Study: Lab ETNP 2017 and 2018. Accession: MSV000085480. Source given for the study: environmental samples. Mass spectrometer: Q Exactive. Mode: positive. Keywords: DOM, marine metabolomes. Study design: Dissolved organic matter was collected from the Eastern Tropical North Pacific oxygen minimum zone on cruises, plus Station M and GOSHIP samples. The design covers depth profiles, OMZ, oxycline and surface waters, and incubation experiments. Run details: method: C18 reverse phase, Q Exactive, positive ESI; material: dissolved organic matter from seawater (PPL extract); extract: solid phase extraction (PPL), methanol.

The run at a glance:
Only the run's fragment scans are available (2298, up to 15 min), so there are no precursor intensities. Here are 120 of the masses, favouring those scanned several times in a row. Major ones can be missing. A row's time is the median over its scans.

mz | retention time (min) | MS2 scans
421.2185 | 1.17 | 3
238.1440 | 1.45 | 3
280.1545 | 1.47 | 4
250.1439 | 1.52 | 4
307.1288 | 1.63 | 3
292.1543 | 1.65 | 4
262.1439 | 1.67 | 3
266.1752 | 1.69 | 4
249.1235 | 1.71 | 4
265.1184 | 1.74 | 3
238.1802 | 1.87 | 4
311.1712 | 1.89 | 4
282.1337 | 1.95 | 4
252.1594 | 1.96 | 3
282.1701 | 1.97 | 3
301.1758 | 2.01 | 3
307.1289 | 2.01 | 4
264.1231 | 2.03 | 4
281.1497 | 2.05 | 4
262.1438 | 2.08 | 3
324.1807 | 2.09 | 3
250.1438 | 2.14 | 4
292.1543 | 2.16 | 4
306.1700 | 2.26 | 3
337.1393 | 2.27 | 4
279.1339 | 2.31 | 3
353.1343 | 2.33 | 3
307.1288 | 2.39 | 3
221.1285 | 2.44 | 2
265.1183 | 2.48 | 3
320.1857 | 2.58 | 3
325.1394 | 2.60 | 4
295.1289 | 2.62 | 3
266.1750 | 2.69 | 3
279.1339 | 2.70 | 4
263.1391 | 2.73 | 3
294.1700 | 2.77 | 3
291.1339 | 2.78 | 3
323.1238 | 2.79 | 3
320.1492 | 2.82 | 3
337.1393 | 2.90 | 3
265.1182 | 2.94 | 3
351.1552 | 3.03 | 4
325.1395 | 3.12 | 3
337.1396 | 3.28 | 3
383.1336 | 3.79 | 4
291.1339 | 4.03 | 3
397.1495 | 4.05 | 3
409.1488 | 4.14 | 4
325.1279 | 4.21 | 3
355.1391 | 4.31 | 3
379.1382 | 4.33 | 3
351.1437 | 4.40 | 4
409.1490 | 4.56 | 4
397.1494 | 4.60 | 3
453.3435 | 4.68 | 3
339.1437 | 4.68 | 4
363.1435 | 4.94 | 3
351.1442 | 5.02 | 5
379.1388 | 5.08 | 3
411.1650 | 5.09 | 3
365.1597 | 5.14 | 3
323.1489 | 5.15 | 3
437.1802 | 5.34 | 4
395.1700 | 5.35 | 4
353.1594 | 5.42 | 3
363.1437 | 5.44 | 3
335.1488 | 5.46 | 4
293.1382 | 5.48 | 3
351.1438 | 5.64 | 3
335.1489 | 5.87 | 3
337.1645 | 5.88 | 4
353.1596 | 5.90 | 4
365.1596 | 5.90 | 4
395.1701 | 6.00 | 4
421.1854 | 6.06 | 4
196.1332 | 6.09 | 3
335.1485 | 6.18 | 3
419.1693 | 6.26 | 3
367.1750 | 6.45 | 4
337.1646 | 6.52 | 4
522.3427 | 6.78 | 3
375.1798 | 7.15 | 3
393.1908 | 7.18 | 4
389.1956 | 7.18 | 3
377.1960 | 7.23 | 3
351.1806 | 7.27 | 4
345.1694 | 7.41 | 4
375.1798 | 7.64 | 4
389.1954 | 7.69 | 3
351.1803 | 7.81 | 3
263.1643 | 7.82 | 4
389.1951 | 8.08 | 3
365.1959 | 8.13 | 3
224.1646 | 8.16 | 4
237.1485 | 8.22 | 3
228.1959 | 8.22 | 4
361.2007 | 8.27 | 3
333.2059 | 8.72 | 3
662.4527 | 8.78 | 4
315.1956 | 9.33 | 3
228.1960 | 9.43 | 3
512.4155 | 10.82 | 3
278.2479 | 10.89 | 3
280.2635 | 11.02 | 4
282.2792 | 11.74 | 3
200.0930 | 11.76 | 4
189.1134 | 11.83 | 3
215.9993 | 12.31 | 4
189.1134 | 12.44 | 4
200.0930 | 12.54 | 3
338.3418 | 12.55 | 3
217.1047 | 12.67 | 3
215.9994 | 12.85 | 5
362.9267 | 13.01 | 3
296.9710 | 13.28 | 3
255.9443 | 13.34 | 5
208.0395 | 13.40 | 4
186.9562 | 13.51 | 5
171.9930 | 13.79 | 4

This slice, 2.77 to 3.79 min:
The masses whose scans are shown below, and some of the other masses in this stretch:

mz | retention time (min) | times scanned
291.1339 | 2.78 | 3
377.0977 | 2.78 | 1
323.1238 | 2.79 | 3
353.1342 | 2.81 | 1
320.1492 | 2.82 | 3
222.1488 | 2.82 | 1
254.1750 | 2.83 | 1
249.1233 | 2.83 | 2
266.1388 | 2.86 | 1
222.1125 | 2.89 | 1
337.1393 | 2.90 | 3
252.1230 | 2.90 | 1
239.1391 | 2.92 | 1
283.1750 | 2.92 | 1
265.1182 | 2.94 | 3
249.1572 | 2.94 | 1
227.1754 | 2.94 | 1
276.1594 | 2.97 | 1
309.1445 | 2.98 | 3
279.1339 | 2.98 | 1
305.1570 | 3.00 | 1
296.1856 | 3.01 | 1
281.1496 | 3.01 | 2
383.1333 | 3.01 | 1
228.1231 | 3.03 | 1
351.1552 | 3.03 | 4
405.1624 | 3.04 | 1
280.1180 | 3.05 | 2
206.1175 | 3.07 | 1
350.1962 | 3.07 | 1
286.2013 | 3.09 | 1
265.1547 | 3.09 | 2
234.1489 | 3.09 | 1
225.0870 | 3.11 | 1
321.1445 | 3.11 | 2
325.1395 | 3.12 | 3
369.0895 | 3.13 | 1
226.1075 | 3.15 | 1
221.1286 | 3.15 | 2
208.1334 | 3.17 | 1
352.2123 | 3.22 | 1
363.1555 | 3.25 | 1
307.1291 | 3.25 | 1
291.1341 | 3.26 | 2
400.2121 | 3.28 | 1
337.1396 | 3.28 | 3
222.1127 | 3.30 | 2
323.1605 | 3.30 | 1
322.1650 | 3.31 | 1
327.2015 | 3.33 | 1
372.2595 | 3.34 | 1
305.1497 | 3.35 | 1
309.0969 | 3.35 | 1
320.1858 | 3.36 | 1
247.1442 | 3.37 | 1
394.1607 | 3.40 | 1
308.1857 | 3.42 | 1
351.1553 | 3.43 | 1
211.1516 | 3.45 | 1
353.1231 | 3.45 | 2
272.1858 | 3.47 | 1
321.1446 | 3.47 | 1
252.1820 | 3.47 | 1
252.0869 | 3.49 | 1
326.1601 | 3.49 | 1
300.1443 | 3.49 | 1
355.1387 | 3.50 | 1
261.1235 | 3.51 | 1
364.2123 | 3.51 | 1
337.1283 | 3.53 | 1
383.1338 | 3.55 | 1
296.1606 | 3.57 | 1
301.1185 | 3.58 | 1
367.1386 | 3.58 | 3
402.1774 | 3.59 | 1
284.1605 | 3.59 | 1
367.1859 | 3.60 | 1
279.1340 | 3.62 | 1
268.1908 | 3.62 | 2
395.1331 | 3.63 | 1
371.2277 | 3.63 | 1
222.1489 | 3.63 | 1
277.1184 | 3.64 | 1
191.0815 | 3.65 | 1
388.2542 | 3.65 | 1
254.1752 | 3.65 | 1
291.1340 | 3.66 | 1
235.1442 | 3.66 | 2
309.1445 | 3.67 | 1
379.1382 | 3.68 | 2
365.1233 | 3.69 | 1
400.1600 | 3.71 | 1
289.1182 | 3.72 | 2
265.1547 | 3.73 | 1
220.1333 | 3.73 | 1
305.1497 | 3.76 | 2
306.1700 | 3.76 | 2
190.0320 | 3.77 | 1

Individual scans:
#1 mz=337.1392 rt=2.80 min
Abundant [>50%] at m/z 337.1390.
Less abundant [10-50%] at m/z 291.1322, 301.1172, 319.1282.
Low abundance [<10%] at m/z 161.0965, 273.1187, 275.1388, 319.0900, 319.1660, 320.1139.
Tentative composition C16H21N2O6+.
Assigned peaks:
- m/z 337.1390 C16H21N2O6+ (precursor)
- m/z 320.1139 C16H18NO6+ loss of NH3
- m/z 319.1282 C16H19N2O5+ loss of H2O
- m/z 275.1388 C15H19N2O3+ loss of CH2O3
- m/z 161.0965 C11H13O+ loss of C5H8N2O5

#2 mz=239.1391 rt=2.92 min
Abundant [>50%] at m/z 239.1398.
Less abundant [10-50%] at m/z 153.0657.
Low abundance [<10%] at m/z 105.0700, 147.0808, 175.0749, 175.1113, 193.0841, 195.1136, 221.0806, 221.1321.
Tentative composition C12H19N2O3+.
Assigned peaks:
- m/z 239.1398 C12H19N2O3+ (precursor)
- m/z 195.1136 C10H15N2O2+ loss of C2H4O
- m/z 175.0749 C11H11O2+
- m/z 153.0657 C7H9N2O2+ loss of C5H10O
- m/z 147.0808 C10H11O+ loss of C2H8N2O2
- m/z 105.0700 C8H9+ loss of C4H10N2O3

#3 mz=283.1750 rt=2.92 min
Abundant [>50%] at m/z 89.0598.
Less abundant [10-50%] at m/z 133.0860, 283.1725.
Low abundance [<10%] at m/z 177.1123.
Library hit: Hexaethylene glycol; C12H26O7; [M+H]+; OCCOCCOCCOCCOCCOCCO. Class: Organic oxygen compounds > Organooxygen compounds.
Assigned peaks:
- m/z 283.1725 C12H27O7+ (precursor)
- m/z 177.1123 C8H17O4+ (*CCOCCOCCOCCO)
- m/z 133.0860 C6H13O3+ (*CCOCCOCCO)
- m/z 89.0598 C4H9O2+ (*CCOCCO)

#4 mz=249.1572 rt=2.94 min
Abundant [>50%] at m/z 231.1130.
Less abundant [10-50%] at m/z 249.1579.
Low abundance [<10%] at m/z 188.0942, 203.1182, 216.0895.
Composition C12H22N2NaO2+; not identified further. Another ion of the same compound would help confirm this. Much of the strong signal is not assigned to this ion.

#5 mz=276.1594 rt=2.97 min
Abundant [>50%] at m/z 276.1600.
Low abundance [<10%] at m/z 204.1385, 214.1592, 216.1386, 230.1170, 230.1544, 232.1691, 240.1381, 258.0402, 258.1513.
Tentative composition C16H22NO3+.
Assigned peaks:
- m/z 276.1600 C16H22NO3+ (precursor)
- m/z 240.1381 C16H18NO+ loss of 2 H2O
- m/z 232.1691 C15H22NO+ loss of CO2
- m/z 230.1544 C15H20NO+ loss of CH2O2
- m/z 230.1170 C14H16NO2+ loss of C2H6O
- m/z 216.1386 C14H18NO+ loss of C2H4O2
- m/z 214.1592 C15H20N+ loss of CH2O3
- m/z 204.1385 C13H18NO+ loss of C3H4O2

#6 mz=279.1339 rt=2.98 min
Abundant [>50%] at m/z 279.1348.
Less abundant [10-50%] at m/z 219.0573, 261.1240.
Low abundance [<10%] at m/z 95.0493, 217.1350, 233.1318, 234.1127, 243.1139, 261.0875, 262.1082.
Tentative composition C14H19N2O4+. This scan alone may not settle the call.
Assigned peaks:
- m/z 279.1348 C14H19N2O4+ (precursor)
- m/z 262.1082 C14H16NO4+ loss of NH3
- m/z 261.1240 C14H17N2O3+ loss of H2O
- m/z 243.1139 C14H15N2O2+ loss of 2 H2O
- m/z 234.1127 C13H16NO3+ loss of CH3NO
- m/z 95.0493 C6H7O+ loss of C8H12N2O3

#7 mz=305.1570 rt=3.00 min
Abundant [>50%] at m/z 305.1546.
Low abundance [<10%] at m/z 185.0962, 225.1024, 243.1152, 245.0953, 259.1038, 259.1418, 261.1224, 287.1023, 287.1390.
Appears at about the same time as scan 3, and the two masses fit one molecule, C12H26O7, as [M+H]+ there and [M+Na]+ here. From this scan alone: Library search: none. No formula scored well.

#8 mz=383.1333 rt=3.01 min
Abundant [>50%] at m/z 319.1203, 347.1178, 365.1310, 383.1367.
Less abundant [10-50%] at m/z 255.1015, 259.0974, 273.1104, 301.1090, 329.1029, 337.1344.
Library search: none. No formula scored well. Precursor loses 3 H2O to 329.1029.

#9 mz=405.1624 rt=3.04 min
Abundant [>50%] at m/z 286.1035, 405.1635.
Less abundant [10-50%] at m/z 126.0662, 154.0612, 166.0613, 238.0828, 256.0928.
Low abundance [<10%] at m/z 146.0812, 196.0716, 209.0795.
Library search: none. Candidate ion formulas, none certain: C15H25N4O9+ 0.10. Low-mass fragments fit 154.0612 C6H8N3O2+, 146.0812 C6H12NO3+, 126.0662 C5H8N3O+.

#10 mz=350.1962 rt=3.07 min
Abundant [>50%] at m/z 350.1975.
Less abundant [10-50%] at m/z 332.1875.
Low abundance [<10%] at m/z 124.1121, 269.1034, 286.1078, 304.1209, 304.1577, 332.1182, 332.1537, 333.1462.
Tentative composition C19H28NO5+.

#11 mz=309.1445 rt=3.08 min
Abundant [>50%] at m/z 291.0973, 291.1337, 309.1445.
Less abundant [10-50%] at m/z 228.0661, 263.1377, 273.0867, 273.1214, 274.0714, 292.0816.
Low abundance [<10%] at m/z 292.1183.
Composition C15H21N2O5+; not identified further. This scan alone may not settle the call.

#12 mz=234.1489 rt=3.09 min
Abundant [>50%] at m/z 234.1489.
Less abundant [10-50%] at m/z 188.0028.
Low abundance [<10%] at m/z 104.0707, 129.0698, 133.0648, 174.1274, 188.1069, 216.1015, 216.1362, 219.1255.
Composition C14H20NO2+; not identified further.

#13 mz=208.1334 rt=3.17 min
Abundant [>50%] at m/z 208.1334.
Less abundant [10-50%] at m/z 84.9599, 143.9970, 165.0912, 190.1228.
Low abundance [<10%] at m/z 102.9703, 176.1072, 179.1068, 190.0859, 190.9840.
Composition C12H18NO2+; not identified further.

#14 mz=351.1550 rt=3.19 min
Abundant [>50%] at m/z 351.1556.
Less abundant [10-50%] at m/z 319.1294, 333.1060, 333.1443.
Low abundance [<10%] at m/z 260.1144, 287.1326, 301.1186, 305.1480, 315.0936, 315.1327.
Tentative composition C17H23N2O6+.
Assigned peaks:
- m/z 351.1556 C17H23N2O6+ (precursor)
- m/z 333.1443 C17H21N2O5+ loss of H2O
- m/z 319.1294 C16H19N2O5+ loss of CH4O
- m/z 301.1186 C16H17N2O4+

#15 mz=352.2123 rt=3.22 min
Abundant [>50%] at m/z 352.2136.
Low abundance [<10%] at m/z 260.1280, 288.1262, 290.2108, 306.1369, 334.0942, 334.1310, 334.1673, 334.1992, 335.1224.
Tentative composition C19H30NO5+. Another ion of the same compound would help confirm this.

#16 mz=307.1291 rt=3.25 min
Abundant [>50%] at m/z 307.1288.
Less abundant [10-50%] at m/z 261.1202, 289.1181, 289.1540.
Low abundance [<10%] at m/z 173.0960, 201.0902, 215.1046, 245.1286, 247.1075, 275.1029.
Tentative composition C15H19N2O5+.
Assigned peaks:
- m/z 307.1288 C15H19N2O5+ (precursor)
- m/z 289.1181 C15H17N2O4+ loss of H2O
- m/z 275.1029 C14H15N2O4+ loss of CH4O
- m/z 247.1075 C13H15N2O3+ loss of C2H4O2
- m/z 245.1286 C14H17N2O2+ loss of CH2O3
- m/z 201.0902 C13H13O2+ loss of C2H6N2O3
- m/z 173.0960 C12H13O+ loss of C3H6N2O4

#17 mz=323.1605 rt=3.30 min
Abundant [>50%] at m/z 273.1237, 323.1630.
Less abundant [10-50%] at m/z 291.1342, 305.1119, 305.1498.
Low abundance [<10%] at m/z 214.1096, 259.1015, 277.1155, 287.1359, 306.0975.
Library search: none. Candidate ion formulas, none certain: C16H23N2O5+ 0.93. Top candidate: [M+H]+ of C16H22N2O5. Under C16H23N2O5+: assigned product ions: 305.1498 C16H21N2O4+, 291.1342 C15H19N2O4+, 273.1237 C15H17N2O3+. Precursor loses H2O to 305.1498, CH4O to 291.1342.

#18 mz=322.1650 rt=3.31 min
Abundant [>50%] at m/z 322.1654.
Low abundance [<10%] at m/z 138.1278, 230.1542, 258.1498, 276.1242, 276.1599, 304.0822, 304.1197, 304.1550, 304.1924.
Likely formula C17H23NO5 ([M+H]+, ion C17H24NO5+).
Assigned peaks:
- m/z 322.1654 C17H24NO5+ (precursor)
- m/z 304.1550 C17H22NO4+ loss of H2O
- m/z 276.1599 C16H22NO3+ loss of CH2O2
- m/z 276.1242 C15H18NO4+ loss of C2H6O
- m/z 258.1498 C16H20NO2+ loss of CH2O2 + H2O
- m/z 230.1542 C15H20NO+ loss of C2H4O4
- m/z 138.1278 C9H16N+ loss of C8H8O5

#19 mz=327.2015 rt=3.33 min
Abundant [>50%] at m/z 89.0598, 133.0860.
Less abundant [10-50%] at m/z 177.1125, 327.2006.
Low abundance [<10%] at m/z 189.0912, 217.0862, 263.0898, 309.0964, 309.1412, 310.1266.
[M+H]+ of C14H30O8; probably heptaethylene glycol, OCCOCCOCCOCCOCCOCCOCCO or a near isomer.
Assigned peaks:
- m/z 327.2006 C14H31O8+ (precursor)
- m/z 177.1125 C8H17O4+ loss of C6H14O4
- m/z 133.0860 C6H13O3+ loss of C8H18O5
- m/z 89.0598 C4H9O2+
Possible structures for C14H30O8 [M+H]+ (probability):
- heptaethylene glycol, OCCOCCOCCOCCOCCOCCOCCO 0.14
- none of these 0.86

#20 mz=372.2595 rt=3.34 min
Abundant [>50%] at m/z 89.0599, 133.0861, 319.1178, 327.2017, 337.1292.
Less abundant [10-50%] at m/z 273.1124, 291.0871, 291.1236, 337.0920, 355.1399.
Tentative composition C16H38NO8+. This scan alone may not settle the call. Much of the strong signal is not assigned to this ion.

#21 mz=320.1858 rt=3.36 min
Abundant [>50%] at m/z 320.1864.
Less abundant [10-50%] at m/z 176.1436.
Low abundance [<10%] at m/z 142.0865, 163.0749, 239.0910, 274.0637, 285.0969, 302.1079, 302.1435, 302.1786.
Tentative composition C18H26NO4+.

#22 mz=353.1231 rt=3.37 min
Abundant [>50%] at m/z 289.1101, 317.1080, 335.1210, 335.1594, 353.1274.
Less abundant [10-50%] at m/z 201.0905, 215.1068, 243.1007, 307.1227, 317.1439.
Tentative composition C17H21O8+.

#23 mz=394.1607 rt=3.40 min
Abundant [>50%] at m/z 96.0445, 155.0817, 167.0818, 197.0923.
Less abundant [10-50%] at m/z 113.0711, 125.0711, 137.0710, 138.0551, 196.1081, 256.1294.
Tentative composition C18H24N3O7+.
Assigned peaks:
- m/z 256.1294 C11H18N3O4+ loss of C7H6O3
- m/z 197.0923 C9H13N2O3+ loss of C9H11NO4
- m/z 196.1081 C9H14N3O2+ loss of C9H10O5
- m/z 167.0818 C8H11N2O2+
- m/z 155.0817 C7H11N2O2+
- m/z 138.0551 C7H8NO2+
- m/z 137.0710 C7H9N2O+
- m/z 125.0711 C6H9N2O+
- m/z 113.0711 C5H9N2O+
- m/z 96.0445 C5H6NO+

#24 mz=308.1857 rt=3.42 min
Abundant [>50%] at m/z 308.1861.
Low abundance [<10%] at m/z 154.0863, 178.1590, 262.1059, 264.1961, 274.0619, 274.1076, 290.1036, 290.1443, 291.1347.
Composition C17H26NO4+; not identified further. This scan alone may not settle the call.

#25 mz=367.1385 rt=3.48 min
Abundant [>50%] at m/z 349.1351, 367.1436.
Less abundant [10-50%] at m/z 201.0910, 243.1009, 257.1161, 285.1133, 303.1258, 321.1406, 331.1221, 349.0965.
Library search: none. No formula scored well.

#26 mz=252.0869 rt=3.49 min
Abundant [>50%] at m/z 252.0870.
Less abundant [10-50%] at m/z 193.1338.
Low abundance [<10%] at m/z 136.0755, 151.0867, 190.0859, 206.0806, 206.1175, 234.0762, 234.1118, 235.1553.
Tentative composition C12H14NO5+.

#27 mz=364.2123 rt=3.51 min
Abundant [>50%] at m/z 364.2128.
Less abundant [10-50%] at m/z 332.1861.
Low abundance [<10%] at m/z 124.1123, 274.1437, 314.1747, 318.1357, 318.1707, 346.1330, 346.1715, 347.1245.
Likely formula C20H29NO5 ([M+H]+, ion C20H30NO5+).
Assigned peaks:
- m/z 364.2128 C20H30NO5+ (precursor)
- m/z 332.1861 C19H26NO4+ loss of CH4O
- m/z 318.1707 C18H24NO4+ loss of C2H6O
- m/z 314.1747 C19H24NO3+
- m/z 274.1437 C16H20NO3+ loss of C4H10O2
- m/z 124.1123 C8H14N+

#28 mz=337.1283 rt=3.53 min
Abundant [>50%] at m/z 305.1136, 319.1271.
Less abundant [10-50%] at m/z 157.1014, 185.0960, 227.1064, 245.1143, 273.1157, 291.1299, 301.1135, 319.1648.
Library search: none. No formula scored well. Low-mass fragments fit 157.1014 C12H13+.

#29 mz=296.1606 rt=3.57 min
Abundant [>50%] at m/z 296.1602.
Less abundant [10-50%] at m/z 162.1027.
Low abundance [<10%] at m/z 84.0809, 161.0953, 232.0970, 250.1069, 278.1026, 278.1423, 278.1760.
Likely formula C14H21N3O4 ([M+H]+, ion C14H22N3O4+). This scan alone may not settle the call.
Assigned peaks:
- m/z 296.1602 C14H22N3O4+ (precursor)
- m/z 162.1027 C9H12N3+ loss of C5H10O4
Possible structures for C14H21N3O4 [M+H]+ (probability):
- Cc1cc2nc(N)n(CC(O)C(O)C(O)CO)c2cc1C (in silico) 0.17
- none of these 0.83

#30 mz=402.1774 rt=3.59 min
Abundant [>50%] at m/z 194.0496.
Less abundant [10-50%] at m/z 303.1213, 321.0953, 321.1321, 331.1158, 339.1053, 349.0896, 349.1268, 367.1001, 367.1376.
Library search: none. No formula scored well.

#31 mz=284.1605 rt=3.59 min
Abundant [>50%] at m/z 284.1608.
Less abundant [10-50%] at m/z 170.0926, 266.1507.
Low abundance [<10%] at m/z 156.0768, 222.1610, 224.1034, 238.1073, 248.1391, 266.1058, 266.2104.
Tentative composition C13H22N3O4+.
Assigned peaks:
- m/z 284.1608 C13H22N3O4+ (precursor)
- m/z 266.1507 C13H20N3O3+ loss of H2O
- m/z 248.1391 C13H18N3O2+ loss of 2 H2O
- m/z 238.1073 C12H16NO4+ loss of CH6N2
- m/z 224.1034 C10H14N3O3+ loss of C3H8O
- m/z 222.1610 C12H20N3O+ loss of CH2O3
- m/z 170.0926 C7H12N3O2+ loss of C6H10O2
- m/z 156.0768 C6H10N3O2+ loss of C7H12O2

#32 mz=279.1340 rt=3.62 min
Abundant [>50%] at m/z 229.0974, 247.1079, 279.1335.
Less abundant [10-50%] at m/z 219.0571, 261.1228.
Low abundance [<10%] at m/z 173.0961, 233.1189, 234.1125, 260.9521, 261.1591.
Tentative composition C14H19N2O4+.
Assigned peaks:
- m/z 279.1335 C14H19N2O4+ (precursor)
- m/z 261.1228 C14H17N2O3+ loss of H2O
- m/z 247.1079 C13H15N2O3+ loss of CH4O
- m/z 234.1125 C13H16NO3+ loss of CH3NO
- m/z 229.0974 C13H13N2O2+
- m/z 173.0961 C12H13O+ loss of C2H6N2O3

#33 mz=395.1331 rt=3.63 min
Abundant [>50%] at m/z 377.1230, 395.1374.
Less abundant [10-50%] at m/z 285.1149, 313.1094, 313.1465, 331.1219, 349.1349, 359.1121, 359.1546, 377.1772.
Likely formula C19H22O9 ([M+H]+, ion C19H23O9+).
Assigned peaks:
- m/z 395.1374 C19H23O9+ (precursor)
- m/z 377.1230 C19H21O8+ loss of H2O
- m/z 359.1121 C19H19O7+ loss of 2 H2O

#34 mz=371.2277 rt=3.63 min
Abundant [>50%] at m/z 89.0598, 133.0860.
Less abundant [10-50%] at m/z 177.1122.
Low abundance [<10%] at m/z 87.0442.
Tentatively Octaethylene glycol, OCCOCCOCCOCCOCCOCCOCCOCCO (C16H34O9, [M+H]+).
Assigned peaks:
- m/z 177.1122 C8H17O4+ loss of C8H18O5
- m/z 133.0860 C6H13O3+
- m/z 89.0598 C4H9O2+
Possible structures for C16H34O9 [M+H]+ (probability):
- Octaethylene glycol, OCCOCCOCCOCCOCCOCCOCCOCCO 0.64
- none of these 0.36

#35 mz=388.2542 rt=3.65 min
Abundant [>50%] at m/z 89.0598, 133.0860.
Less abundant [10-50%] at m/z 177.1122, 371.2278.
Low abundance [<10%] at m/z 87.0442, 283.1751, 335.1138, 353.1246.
Appears at about the same time as scan 34, and the two masses fit one molecule, C16H34O9, as [M+H]+ there and [M+NH4]+ here. [M+NH4]+ of C16H34O9: Octaethylene glycol, OCCOCCOCCOCCOCCOCCOCCOCCO. Likely class: Organooxygen compounds.
Assigned peaks:
- m/z 371.2278 C16H35O9+ loss of NH3
- m/z 177.1122 C8H17O4+ (*CCOCCOCCOCCO)
- m/z 133.0860 C6H13O3+ (*CCOCCOCCO)
- m/z 89.0598 C4H9O2+ (*CCOCCO)
Possible structures for C16H34O9 [M+NH4]+ (probability):
- Octaethylene glycol, OCCOCCOCCOCCOCCOCCOCCOCCO 0.90
- none of these 0.10

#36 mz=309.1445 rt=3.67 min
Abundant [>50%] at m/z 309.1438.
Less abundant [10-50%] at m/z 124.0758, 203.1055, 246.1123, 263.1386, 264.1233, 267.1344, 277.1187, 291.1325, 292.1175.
Composition C15H21N2O5+; not identified further.
Assigned peaks:
- m/z 309.1438 C15H21N2O5+ (precursor)
- m/z 292.1175 C15H18NO5+ loss of NH3
- m/z 277.1187 C14H17N2O4+ loss of CH4O
- m/z 267.1344 C13H19N2O4+ loss of C2H2O
- m/z 264.1233 C14H18NO4+ loss of CH3NO
- m/z 263.1386 C14H19N2O3+ loss of CH2O2
- m/z 246.1123 C14H16NO3+ loss of CH5NO2
- m/z 124.0758 C7H10NO+ loss of C8H11NO4

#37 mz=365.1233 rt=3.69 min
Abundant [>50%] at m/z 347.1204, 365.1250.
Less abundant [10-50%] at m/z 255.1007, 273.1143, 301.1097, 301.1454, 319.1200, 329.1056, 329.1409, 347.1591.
Composition C18H21O8+; not identified further. This scan alone may not settle the call.

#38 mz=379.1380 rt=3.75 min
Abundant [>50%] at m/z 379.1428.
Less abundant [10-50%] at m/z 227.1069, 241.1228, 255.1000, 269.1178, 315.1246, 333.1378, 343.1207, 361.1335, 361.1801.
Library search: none. No formula scored well.

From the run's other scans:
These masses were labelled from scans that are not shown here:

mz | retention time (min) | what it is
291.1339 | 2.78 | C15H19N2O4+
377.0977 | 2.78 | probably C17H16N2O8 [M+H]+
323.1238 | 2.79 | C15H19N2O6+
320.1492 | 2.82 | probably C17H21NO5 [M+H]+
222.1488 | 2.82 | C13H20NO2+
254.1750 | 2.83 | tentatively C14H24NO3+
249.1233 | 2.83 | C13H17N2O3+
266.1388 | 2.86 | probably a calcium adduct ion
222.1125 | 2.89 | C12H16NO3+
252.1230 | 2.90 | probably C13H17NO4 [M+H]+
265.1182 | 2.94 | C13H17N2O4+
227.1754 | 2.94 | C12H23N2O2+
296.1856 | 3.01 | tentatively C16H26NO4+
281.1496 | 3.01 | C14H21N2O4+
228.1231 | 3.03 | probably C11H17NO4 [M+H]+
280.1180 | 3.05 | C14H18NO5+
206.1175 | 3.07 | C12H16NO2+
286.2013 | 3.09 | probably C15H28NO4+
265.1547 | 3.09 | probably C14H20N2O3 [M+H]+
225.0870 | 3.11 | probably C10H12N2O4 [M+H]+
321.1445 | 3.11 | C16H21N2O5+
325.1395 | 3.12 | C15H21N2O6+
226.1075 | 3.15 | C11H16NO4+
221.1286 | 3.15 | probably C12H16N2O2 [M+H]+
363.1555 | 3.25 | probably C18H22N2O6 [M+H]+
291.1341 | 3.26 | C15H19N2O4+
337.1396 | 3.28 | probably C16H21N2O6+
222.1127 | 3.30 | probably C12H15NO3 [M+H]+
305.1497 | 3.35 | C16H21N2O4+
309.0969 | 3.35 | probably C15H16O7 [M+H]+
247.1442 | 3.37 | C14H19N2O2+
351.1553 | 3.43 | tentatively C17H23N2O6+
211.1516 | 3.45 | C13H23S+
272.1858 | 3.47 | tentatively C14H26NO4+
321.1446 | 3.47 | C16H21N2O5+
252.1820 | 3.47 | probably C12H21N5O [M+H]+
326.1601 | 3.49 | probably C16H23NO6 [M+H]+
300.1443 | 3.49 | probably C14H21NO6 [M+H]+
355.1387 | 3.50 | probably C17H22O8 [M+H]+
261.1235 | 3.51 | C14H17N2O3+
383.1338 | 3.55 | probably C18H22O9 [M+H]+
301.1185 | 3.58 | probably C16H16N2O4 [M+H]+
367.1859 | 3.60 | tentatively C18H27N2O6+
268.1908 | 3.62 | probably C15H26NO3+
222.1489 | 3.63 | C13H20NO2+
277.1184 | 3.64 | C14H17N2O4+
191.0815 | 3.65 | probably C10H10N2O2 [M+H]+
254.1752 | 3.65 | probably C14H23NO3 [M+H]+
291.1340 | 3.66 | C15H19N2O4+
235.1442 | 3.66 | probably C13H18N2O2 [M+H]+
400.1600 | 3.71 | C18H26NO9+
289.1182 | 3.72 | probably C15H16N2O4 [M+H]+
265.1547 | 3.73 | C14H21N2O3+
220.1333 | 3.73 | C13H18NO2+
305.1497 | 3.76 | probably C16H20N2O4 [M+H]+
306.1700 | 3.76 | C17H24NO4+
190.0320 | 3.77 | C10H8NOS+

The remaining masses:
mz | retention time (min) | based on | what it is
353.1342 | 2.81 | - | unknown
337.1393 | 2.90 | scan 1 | tentatively C16H21N2O6+
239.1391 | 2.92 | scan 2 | tentatively C12H19N2O3+
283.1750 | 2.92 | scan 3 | putatively Hexaethylene glycol, C12H26O7 [M+H]+, usually a lab contaminant
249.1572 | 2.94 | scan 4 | probably C12H22N2NaO2+ (the spectrum may be mixed)
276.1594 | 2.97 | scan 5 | tentatively C16H22NO3+
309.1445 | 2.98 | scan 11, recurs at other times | probably C15H21N2O5+ (perhaps background, or a peak's tail)
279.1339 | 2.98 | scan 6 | tentatively C14H19N2O4+
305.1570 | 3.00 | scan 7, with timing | probably [M+Na]+ of the molecule that gives 283.1750 (putatively Hexaethylene glycol), usually a lab contaminant
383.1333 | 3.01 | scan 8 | unknown
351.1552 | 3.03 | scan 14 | tentatively C17H23N2O6+
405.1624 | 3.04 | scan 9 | unknown
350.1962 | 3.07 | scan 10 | tentatively C19H28NO5+
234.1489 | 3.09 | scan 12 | probably C14H20NO2+
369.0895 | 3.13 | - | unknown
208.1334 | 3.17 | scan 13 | probably C12H18NO2+
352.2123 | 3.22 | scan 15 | tentatively C19H30NO5+
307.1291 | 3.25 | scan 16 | tentatively C15H19N2O5+
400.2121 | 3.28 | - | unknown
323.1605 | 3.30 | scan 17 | unknown
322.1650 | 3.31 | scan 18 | probably C17H23NO5 [M+H]+
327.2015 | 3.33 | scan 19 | likely heptaethylene glycol or an isomer, C14H30O8 [M+H]+, usually a lab contaminant
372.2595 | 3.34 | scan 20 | tentatively C16H38NO8+ (the spectrum may be mixed)
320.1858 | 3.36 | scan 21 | tentatively C18H26NO4+
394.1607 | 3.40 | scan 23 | tentatively C18H24N3O7+
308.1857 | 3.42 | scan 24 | probably C17H26NO4+
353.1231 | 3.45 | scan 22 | tentatively C17H21O8+
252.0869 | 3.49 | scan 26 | tentatively C12H14NO5+
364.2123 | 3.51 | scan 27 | probably C20H29NO5 [M+H]+
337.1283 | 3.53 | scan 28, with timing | probably [M+H-H2O]+ of the molecule that gives 355.1387 (C17H22O8)
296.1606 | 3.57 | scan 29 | probably C14H21N3O4 [M+H]+
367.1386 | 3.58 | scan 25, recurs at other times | unknown (perhaps background, or a peak's tail)
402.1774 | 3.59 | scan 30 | unknown
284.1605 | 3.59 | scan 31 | tentatively C13H22N3O4+
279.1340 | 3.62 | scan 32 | tentatively C14H19N2O4+
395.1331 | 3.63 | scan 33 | probably C19H22O9 [M+H]+
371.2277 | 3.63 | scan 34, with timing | probably [M+H]+ of the molecule that gives 388.2542 (Octaethylene glycol), usually a lab contaminant
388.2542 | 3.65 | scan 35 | Octaethylene glycol, C16H34O9 [M+NH4]+, usually a lab contaminant
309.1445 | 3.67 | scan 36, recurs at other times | C15H21N2O5+ (perhaps background, or a peak's tail)
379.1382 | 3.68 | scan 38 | unknown
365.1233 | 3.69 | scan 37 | probably C18H21O8+

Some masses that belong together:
- At 2.92 min, 2 masses probably come from one molecule, putatively Hexaethylene glycol (C12H26O7), usually a lab contaminant: 283.1750 [M+H]+ and 305.1570 [M+Na]+.
- At 3.50 min, 2 masses probably come from one molecule, C17H22O8: 355.1387 [M+H]+ and 337.1283 [M+H-H2O]+.
- At 3.65 min, 2 masses probably come from one molecule, Octaethylene glycol (C16H34O9), usually a lab contaminant: 388.2542 [M+NH4]+ and 371.2277 [M+H]+.